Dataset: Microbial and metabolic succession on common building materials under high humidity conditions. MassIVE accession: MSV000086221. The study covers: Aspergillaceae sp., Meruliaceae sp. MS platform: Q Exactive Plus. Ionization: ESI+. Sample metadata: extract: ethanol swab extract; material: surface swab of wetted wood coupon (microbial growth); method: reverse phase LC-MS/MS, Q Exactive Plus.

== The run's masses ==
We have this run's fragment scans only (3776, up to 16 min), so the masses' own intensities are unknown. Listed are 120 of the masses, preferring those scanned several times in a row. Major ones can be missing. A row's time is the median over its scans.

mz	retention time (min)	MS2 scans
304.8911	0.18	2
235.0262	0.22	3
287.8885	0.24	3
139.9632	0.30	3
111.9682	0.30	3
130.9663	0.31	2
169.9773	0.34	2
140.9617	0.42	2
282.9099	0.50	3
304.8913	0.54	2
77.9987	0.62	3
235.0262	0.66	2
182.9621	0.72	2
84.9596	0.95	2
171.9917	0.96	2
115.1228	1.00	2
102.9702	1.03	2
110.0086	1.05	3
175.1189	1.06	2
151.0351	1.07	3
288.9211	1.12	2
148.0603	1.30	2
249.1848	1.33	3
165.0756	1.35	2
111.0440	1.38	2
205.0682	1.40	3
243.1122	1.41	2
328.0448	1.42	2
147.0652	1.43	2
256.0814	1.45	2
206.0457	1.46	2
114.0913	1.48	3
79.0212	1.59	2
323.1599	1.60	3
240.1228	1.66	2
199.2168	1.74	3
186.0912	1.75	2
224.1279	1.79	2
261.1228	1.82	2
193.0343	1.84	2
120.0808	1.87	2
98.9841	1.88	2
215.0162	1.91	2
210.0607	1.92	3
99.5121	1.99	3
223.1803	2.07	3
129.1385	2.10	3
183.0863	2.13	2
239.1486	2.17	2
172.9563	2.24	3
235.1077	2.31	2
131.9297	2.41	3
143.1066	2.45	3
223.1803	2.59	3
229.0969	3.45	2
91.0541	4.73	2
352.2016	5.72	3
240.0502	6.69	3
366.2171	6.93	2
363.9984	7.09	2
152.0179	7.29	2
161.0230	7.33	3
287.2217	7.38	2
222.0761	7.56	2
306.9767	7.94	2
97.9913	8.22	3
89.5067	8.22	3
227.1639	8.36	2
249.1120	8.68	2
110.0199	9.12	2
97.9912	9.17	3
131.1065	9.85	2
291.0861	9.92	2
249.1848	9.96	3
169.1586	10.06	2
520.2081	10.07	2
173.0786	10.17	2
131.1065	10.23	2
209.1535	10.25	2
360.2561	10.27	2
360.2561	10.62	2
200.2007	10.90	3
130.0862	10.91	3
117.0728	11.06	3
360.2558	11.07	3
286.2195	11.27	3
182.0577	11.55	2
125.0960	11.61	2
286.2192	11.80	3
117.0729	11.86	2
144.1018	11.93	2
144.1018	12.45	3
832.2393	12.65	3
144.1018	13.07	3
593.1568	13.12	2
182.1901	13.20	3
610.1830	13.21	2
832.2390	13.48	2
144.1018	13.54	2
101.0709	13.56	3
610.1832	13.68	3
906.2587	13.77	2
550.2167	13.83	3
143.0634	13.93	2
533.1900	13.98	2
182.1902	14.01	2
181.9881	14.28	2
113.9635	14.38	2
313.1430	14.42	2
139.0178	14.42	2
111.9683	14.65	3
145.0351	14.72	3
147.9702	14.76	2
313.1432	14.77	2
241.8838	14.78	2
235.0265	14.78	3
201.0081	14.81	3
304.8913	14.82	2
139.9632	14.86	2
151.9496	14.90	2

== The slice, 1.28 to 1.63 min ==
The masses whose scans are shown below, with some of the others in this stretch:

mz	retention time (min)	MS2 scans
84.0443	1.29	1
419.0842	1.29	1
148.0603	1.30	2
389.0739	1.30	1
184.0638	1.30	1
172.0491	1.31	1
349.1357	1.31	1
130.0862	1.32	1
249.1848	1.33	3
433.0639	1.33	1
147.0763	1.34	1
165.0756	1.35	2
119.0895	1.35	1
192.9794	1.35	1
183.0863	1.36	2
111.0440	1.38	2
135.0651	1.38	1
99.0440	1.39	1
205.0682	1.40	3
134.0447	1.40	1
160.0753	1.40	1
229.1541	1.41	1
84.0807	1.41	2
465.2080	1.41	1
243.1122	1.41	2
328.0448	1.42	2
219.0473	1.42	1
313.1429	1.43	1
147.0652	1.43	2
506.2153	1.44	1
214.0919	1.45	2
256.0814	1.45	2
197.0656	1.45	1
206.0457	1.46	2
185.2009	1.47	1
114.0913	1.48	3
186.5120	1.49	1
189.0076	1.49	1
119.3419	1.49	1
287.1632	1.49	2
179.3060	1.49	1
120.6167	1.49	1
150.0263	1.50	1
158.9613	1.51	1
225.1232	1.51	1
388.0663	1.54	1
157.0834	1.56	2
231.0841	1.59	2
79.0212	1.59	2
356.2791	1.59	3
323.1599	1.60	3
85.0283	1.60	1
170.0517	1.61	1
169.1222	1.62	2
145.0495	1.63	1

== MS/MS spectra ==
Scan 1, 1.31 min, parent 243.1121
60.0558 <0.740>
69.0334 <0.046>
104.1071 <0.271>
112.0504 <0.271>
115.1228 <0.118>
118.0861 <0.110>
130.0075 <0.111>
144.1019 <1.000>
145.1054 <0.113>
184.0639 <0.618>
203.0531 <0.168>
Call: Small ions: 118.0861 C5H12NO2+, 115.1228 C6H15N2+, 104.1071 C5H14NO+. Commonly read as 104.1071 (choline), though other structures fit. No formula scored well. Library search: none.

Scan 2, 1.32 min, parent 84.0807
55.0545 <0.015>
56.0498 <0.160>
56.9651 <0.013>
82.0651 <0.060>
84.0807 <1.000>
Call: Composition C5H10N+; not identified further.
Peaks: 84.0807 precursor; 56.0498 C3H6N+ (C2H4 lost); 55.0545 C4H7+ (CH3N lost)

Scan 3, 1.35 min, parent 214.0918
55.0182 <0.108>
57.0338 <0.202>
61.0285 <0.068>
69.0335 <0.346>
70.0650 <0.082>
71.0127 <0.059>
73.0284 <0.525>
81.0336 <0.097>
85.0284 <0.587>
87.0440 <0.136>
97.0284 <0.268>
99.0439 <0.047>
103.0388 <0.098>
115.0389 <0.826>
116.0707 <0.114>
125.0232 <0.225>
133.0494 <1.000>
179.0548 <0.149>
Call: Ion C6H16NO7+, likely [M+NH4]+ of C6H12O7; structure open.
Peaks: 179.0548 C6H11O6+ (H2O + NH3 lost); 133.0494 C5H9O4+; 125.0232 C6H5O3+; 115.0389 C5H7O3+; 103.0388 C4H7O3+; 99.0439 C5H7O2+; 97.0284 C5H5O2+; 87.0440 C4H7O2+; 85.0284 C4H5O2+; 81.0336 C5H5O+; 73.0284 C3H5O2+; 71.0127 C3H3O2+; 69.0335 C4H5O+; 61.0285 C2H5O2+ (C4H11NO5 lost); 57.0338 C3H5O+; 55.0182 C3H3O+
Candidates for C6H12O7 [M+NH4]+, with the chance of each: Gluconic acid, O=C(O)C(O)C(O)C(O)C(O)CO, p=49%; 1-(dioxiran-3-yl)pentane-1,2,3,4,5-pentol, OCC(O)C(O)C(O)C(O)C1OO1, p=7%; 2,3,4,4,5-pentahydroxyhexanoic acid, CC(O)C(O)(O)C(O)C(O)C(=O)O, p=6%; 2,3,4,4,6-pentahydroxyhexanoic acid, O=C(O)C(O)C(O)C(O)(O)CCO, p=6%; other, p=32%

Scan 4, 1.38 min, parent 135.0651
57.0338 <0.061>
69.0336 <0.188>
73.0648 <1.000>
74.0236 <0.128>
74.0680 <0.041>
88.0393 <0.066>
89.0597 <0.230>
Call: Ion C5H11O4+, likely [M+H]+ of C5H10O4; structure open.
Peaks: 89.0597 C4H9O2+ (CH2O2 lost); 73.0648 C4H9O+ (CH2O3 lost); 69.0336 C4H5O+; 57.0338 C3H5O+ (C2H6O3 lost)

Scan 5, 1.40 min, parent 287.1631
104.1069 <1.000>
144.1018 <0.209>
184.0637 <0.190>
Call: Small ions: 104.1069 C5H14NO+. Commonly read as 104.1069 (choline), though other structures fit. No formula scored well. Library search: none.

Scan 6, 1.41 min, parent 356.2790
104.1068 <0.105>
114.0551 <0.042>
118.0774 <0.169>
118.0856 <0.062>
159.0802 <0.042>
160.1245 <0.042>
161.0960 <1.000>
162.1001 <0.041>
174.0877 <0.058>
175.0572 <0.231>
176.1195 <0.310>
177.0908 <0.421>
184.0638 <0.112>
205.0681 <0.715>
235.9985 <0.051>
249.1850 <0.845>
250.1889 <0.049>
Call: Tentatively 1,4-bis(2-tert-butylperoxypropan-2-yl)benzene, CC(C)(C)OOC(C)(C)c1ccc(C(C)(C)OOC(C)(C)C)cc1 (C20H34O4, [M+NH4]+). This scan alone may not settle the call.
Peaks: 177.0908 C11H13O2+; 176.1195 C12H16O+•; 161.0960 C11H13O+; 159.0802 C11H11O+; 118.0774 C9H10+•
Candidates for C20H34O4 [M+NH4]+, with the chance of each: 1,4-bis(2-tert-butylperoxypropan-2-yl)benzene, CC(C)(C)OOC(C)(C)c1ccc(C(C)(C)OOC(C)(C)C)cc1, p=51%; other, p=49%

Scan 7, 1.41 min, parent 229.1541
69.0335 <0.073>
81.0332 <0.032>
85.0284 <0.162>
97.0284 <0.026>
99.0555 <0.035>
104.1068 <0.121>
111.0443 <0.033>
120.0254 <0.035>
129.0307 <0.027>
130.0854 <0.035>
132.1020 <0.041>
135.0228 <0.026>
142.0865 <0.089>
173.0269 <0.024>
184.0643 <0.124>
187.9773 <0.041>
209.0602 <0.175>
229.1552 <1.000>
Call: Best ion formula, uncertain: C11H21N2O3+. This spectrum alone may not be enough to confirm it.
Peaks: 229.1552 precursor; 142.0865 C7H12NO2+ (C4H9NO lost); 132.1020 C6H14NO2+ (C5H7NO lost); 130.0854 C6H12NO2+ (C5H9NO lost); 111.0443 C6H7O2+ (C5H14N2O lost); 104.1068 C5H14NO+ (C6H7NO2 lost); 99.0555 C4H7N2O+ (C7H14O2 lost); 97.0284 C5H5O2+ (C6H16N2O lost); 85.0284 C4H5O2+ (C7H16N2O lost); 81.0332 C5H5O+ (C6H16N2O2 lost); 69.0335 C4H5O+ (C7H16N2O2 lost)

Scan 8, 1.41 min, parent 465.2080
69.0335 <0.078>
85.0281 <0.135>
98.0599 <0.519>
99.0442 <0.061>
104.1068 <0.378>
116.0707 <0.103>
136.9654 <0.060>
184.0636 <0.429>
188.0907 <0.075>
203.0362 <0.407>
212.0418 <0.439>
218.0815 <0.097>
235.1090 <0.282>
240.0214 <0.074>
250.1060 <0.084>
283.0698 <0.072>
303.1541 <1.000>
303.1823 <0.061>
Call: Ion C19H33N2O11+, likely [M+H]+ of C19H32N2O11; structure open. This scan alone may not settle the call.
Peaks: 303.1541 C13H23N2O6+ (C6H10O5 lost); 250.1060 C13H16NO4+; 218.0815 C12H12NO3+; 212.0418 C8H8N2O5+•; 188.0907 C8H14NO4+; 184.0636 C11H8N2O+•; 116.0707 C5H10NO2+; 104.1068 C5H14NO+; 99.0442 C5H7O2+; 98.0599 C5H8NO+; 85.0281 C4H5O2+; 69.0335 C4H5O+
Candidates for C19H32N2O11 [M+H]+, with the chance of each: COC1=C(NC(CCC(N)=O)COC2OC(CO)C(O)C(O)C2O)CC(O)(CO)CC1=O, p=21%; COC1=C(NC(CCC(N)=O)COC2C(CO)OC(O)C(O)C2O)CC(O)(CO)CC1=O, p=11%; other, p=68%

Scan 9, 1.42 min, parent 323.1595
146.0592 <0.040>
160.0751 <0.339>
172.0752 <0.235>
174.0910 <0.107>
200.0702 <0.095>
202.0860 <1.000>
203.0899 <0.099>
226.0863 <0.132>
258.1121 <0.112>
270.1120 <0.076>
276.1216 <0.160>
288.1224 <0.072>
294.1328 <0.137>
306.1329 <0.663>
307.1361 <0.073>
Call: Composition C16H23N2O5+; not identified further.
Peaks: 306.1329 C16H20NO5+ (NH3 lost); 294.1328 C15H20NO5+ (CH3N lost); 288.1224 C16H18NO4+ (H2O + NH3 lost); 276.1216 C15H18NO4+ (CH5NO lost); 270.1120 C16H16NO3+ (2 H2O + NH3 lost); 258.1121 C15H16NO3+; 226.0863 C14H12NO2+; 202.0860 C12H12NO2+ (C4H11NO3 lost); 174.0910 C11H12NO+ (C5H11NO4 lost); 172.0752 C11H10NO+ (C5H13NO4 lost); 160.0751 C10H10NO+ (C6H13NO4 lost); 146.0592 C9H8NO+ (C7H15NO4 lost)

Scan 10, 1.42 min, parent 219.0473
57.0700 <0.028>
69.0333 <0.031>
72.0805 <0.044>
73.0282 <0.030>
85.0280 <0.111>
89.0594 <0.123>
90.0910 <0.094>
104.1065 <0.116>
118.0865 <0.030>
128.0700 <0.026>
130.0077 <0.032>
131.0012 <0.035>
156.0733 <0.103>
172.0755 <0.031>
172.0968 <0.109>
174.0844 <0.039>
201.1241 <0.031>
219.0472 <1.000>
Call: Appears at about the same time as scan 3, and together they fit one molecule, C6H12O7, as [M+NH4]+ there and [M+Na]+ here. From this scan alone: Small ions: 89.0594 C4H9O2+, 73.0282 C3H5O2+. Commonly read as 89.0594 (polyethylene glycol unit), though other structures fit. No formula scored well. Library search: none.

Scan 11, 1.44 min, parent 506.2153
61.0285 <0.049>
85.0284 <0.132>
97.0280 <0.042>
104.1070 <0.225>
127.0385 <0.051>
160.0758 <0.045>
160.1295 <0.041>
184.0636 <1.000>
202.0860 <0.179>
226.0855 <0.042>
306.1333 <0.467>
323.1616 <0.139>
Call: Small ions: 104.1070 C5H14NO+, 85.0284 C4H5O2+. Commonly read as 104.1070 (choline), though other structures fit. No formula scored well. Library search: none.

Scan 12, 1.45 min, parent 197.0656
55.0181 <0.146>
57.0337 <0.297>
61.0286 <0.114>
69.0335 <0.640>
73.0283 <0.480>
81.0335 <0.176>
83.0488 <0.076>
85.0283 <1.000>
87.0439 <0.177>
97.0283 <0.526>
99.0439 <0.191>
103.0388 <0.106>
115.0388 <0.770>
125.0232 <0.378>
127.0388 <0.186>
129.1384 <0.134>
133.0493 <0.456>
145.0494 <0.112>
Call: Appears at about the same time as scan 3, and the two masses fit one molecule, C6H12O7, as [M+NH4]+ there and [M+H]+ here. [M+H]+ of C6H12O7; probably Gluconic acid, O=C(O)C(O)C(O)C(O)C(O)CO or a near isomer. Class: Organooxygen compounds.
Peaks: 133.0493 C5H9O4+ (CH2O2 + H2O lost); 125.0232 C6H5O3+; 115.0388 C5H7O3+; 103.0388 C4H7O3+ (C2H6O4 lost); 99.0439 C5H7O2+; 97.0283 C5H5O2+; 87.0439 C4H7O2+ (C2H6O5 lost); 85.0283 C4H5O2+; 83.0488 C5H7O+; 81.0335 C5H5O+; 73.0283 C3H5O2+ (C3H8O5 lost); 69.0335 C4H5O+; 61.0286 C2H5O2+ (C4H8O5 lost); 57.0337 C3H5O+ (C3H8O6 lost); 55.0181 C3H3O+

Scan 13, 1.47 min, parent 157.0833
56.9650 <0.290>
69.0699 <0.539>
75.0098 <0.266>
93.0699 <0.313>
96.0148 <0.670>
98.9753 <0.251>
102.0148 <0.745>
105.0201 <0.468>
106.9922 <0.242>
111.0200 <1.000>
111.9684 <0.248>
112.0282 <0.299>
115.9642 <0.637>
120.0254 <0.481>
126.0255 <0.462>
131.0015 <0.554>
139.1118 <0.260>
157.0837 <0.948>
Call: Best ion formula, uncertain: C6H14NaO3+. This scan alone may not settle the call. Some main peaks are unassigned, so the spectrum may be mixed.

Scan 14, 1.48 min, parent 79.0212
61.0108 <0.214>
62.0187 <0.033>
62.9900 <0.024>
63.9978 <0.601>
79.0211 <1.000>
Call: [M+H]+ of C2H6OS: Dimethyl sulfoxide, C[S+](C)[O-].
Peaks: 79.0211 precursor; 62.9900 CH3OS+ (CH4 lost); 61.0108 C2H5S+ (H2O lost)
Candidates for C2H6OS [M+H]+, with the chance of each: Dimethyl sulfoxide, C[S+](C)[O-], p=90%; other, p=10%

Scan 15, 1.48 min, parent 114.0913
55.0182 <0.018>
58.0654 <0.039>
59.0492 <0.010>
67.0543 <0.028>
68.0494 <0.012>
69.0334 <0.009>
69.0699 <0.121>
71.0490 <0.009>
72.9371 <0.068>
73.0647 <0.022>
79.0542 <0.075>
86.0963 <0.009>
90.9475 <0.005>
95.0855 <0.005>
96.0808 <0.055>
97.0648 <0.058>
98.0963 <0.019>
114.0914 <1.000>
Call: Ion C6H12NO+, likely [M+H]+ of C6H11NO; structure open.
Peaks: 114.0914 precursor; 97.0648 C6H9O+ (NH3 lost); 96.0808 C6H10N+ (H2O lost); 86.0963 C5H12N+ (CO lost); 79.0542 C6H7+ (H2O + NH3 lost); 73.0647 C4H9O+ (C2H3N lost); 71.0490 C4H7O+ (C2H5N lost); 69.0699 C5H9+ (CH3NO lost); 69.0334 C4H5O+ (C2H7N lost); 68.0494 C4H6N+ (C2H6O lost); 67.0543 C5H7+ (CH5NO lost); 59.0492 C3H7O+ (C3H5N lost); 58.0654 C3H8N+ (C3H4O lost); 55.0182 C3H3O+ (C3H9N lost)
Candidates for C6H11NO [M+H]+, with the chance of each: Caprolactam, OC1=NCCCCC1, p=28%; oxepan-2-imine, N=C1CCCCCO1, p=5%; other, p=67%

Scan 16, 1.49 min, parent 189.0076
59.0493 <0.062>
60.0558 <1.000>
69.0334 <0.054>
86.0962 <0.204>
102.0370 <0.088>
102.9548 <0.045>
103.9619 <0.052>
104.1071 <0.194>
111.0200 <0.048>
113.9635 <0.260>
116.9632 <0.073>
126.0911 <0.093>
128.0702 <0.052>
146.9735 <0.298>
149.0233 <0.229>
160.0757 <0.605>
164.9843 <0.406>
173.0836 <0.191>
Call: No formula scored well. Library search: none.

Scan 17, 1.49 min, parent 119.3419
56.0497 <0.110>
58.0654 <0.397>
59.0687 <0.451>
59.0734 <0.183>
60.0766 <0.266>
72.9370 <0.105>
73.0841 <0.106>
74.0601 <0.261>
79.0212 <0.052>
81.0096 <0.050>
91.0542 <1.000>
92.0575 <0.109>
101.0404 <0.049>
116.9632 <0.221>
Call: No formula scored well. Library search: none.

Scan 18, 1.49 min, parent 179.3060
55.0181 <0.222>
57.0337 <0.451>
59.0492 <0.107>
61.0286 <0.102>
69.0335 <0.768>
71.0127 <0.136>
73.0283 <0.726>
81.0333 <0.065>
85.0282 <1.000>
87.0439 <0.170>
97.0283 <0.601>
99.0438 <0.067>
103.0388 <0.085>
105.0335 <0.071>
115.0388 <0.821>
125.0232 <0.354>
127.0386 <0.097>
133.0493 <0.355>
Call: No formula scored well. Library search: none.

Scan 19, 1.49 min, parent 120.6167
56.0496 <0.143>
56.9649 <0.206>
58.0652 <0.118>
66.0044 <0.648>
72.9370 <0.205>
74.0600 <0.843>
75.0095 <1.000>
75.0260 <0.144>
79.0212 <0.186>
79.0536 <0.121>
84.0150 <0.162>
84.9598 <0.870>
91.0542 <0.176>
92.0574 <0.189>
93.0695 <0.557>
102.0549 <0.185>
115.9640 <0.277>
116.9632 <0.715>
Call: No formula scored well. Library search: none.

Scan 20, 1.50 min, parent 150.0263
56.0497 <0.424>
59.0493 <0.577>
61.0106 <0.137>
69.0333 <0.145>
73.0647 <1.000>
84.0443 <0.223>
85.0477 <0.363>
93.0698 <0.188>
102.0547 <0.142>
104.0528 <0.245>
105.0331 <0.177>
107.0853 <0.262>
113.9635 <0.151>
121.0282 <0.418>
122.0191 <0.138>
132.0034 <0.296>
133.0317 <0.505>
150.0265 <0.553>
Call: No formula scored well. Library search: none.

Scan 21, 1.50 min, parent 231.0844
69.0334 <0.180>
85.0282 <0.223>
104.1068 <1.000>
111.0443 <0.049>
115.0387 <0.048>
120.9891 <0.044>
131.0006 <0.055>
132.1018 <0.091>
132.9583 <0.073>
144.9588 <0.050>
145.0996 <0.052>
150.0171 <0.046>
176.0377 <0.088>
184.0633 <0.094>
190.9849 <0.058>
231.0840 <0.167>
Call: Composition C8H16NaO6+; not identified further. Another ion of the same compound would help confirm this. Some main peaks are unassigned, so the spectrum may be mixed.

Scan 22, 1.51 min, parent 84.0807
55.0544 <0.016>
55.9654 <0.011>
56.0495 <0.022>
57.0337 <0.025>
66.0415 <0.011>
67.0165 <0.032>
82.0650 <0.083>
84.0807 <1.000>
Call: Ion C5H10N+, likely [M+H]+ of C5H9N; structure open.

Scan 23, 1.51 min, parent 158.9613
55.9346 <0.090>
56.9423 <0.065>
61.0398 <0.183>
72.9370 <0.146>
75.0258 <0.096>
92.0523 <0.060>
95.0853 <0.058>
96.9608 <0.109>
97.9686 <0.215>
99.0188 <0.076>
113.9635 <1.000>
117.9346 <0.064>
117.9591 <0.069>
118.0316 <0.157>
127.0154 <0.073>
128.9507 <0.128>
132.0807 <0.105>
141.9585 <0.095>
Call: Reads as salt cluster ion.

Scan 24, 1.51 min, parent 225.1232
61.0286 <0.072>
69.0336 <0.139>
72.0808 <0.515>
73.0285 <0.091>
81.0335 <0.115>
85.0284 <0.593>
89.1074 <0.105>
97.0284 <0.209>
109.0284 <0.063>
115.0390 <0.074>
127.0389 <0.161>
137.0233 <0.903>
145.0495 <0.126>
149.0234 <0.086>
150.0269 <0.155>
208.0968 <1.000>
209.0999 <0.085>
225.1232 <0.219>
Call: C11H17N2O3+ fits the precursor's mass; [M+H]+ of C11H16N2O3. Structure not assigned.
Peaks: 225.1232 precursor; 208.0968 C11H14NO3+ (NH3 lost); 137.0233 C7H5O3+ (C4H12N2 lost); 127.0389 C6H7O3+ (C5H10N2 lost); 115.0390 C5H7O3+ (C6H10N2 lost); 109.0284 C6H5O2+ (C5H12N2O lost); 97.0284 C5H5O2+ (C6H12N2O lost); 89.1074 C4H13N2+ (C7H4O3 lost); 85.0284 C4H5O2+ (C7H12N2O lost); 81.0335 C5H5O+ (C6H12N2O2 lost); 73.0285 C3H5O2+ (C8H12N2O lost); 72.0808 C4H10N+ (C7H7NO3 lost); 69.0336 C4H5O+ (C7H12N2O2 lost); 61.0286 C2H5O2+ (C9H12N2O lost)

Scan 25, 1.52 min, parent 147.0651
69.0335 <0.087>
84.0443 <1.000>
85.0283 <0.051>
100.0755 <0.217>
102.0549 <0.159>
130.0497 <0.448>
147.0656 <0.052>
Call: Ion C6H11O4+, likely [M+H]+ of C6H10O4; structure open. Some main peaks are unassigned, so the spectrum may be mixed.

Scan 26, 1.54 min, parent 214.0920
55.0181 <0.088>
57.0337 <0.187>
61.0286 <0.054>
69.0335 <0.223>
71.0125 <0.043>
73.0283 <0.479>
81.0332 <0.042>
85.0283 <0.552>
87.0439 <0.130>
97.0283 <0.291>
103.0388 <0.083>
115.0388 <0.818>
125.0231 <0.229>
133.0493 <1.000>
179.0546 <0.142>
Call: Comes out with scan 12, and the two masses fit one molecule, C6H12O7, as [M+H]+ there and [M+NH4]+ here. The ion is then C6H16NO7+.
Peaks: 179.0546 C6H11O6+ (H2O + NH3 lost); 133.0493 C5H9O4+; 125.0231 C6H5O3+; 115.0388 C5H7O3+; 103.0388 C4H7O3+; 97.0283 C5H5O2+; 87.0439 C4H7O2+; 85.0283 C4H5O2+; 81.0332 C5H5O+; 73.0283 C3H5O2+; 71.0125 C3H3O2+; 69.0335 C4H5O+; 61.0286 C2H5O2+ (C4H11NO5 lost); 57.0337 C3H5O+; 55.0181 C3H3O+
Candidates for C6H12O7 [M+NH4]+, with the chance of each: Gluconic acid, O=C(O)C(O)C(O)C(O)C(O)CO, p=49%; 1-(dioxiran-3-yl)pentane-1,2,3,4,5-pentol, OCC(O)C(O)C(O)C(O)C1OO1, p=7%; 2,3,4,4,5-pentahydroxyhexanoic acid, CC(O)C(O)(O)C(O)C(O)C(=O)O, p=6%; 2,3,4,4,6-pentahydroxyhexanoic acid, O=C(O)C(O)C(O)C(O)(O)CCO, p=6%; other, p=32%

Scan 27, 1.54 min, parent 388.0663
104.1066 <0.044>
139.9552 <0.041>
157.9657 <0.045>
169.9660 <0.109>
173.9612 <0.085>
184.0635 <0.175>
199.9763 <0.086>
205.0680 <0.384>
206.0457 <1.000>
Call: Tentative formulas, best first: C10H20N3O9P2+ 0.09. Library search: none.

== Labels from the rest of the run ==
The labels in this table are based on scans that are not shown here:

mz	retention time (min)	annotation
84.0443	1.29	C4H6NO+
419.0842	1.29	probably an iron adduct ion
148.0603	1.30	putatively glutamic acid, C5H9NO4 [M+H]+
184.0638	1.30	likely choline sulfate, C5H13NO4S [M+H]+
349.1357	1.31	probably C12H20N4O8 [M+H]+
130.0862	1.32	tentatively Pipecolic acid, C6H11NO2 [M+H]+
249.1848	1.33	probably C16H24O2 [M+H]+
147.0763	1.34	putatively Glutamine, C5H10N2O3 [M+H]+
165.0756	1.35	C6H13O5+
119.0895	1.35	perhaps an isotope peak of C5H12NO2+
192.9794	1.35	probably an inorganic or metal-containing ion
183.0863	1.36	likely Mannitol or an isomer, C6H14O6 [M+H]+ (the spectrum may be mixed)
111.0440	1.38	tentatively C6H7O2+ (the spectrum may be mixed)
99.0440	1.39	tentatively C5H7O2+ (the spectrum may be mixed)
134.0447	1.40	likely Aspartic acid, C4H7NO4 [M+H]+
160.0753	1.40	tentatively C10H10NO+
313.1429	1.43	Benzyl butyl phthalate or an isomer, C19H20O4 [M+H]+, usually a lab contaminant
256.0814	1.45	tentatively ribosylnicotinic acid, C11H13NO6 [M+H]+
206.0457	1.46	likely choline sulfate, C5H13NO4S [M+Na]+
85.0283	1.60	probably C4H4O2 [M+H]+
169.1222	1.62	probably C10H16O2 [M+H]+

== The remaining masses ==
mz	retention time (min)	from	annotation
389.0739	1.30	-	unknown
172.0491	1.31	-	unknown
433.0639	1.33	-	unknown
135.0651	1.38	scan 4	probably C5H10O4 [M+H]+
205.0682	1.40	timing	probably [M+Na]+ of the molecule that gives 183.0863 (likely Mannitol or an isomer)
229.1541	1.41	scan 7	tentatively C11H21N2O3+
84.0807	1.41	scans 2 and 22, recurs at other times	probably C5H9N [M+H]+ (perhaps background, or a peak's tail)
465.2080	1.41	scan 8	probably C19H32N2O11 [M+H]+
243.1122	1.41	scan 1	unknown
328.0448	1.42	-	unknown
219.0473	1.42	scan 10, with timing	probably [M+Na]+ of the molecule that gives 197.0656 (likely Gluconic acid or an isomer)
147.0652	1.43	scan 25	probably C6H10O4 [M+H]+ (the spectrum may be mixed)
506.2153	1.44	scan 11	unknown
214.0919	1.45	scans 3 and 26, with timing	probably [M+NH4]+ of the molecule that gives 197.0656 (likely Gluconic acid or an isomer)
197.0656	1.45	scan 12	likely Gluconic acid or an isomer, C6H12O7 [M+H]+
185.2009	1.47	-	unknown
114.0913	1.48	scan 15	probably C6H11NO [M+H]+
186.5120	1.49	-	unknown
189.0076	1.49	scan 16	unknown
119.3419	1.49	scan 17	unknown
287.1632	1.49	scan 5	unknown
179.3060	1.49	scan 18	unknown
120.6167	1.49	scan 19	unknown
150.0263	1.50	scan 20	unknown
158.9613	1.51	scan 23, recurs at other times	probably a salt cluster ion (perhaps background, or a peak's tail)
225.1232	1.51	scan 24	probably C11H16N2O3 [M+H]+
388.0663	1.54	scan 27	unknown
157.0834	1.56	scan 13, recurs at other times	tentatively C6H14NaO3+ (the spectrum may be mixed) (perhaps background, or a peak's tail)
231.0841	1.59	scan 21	probably C8H16NaO6+ (the spectrum may be mixed)
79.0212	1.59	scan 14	Dimethyl sulfoxide, C2H6OS [M+H]+, usually a lab contaminant
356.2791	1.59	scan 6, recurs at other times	tentatively 1,4-bis(2-tert-butylperoxypropan-2-yl)benzene, C20H34O4 [M+NH4]+, usually a lab contaminant (perhaps background, or a peak's tail)
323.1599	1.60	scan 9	C16H23N2O5+
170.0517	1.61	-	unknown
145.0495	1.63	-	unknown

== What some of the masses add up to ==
- At 1.36 min, 2 masses probably come from one molecule, likely Mannitol or an isomer (C6H14O6): 183.0863 [M+H]+ and 205.0682 [M+Na]+.
- At 1.45 min, 3 masses probably come from one molecule, likely Gluconic acid or an isomer (C6H12O7): 197.0656 [M+H]+, 219.0473 [M+Na]+ and 214.0919 [M+NH4]+.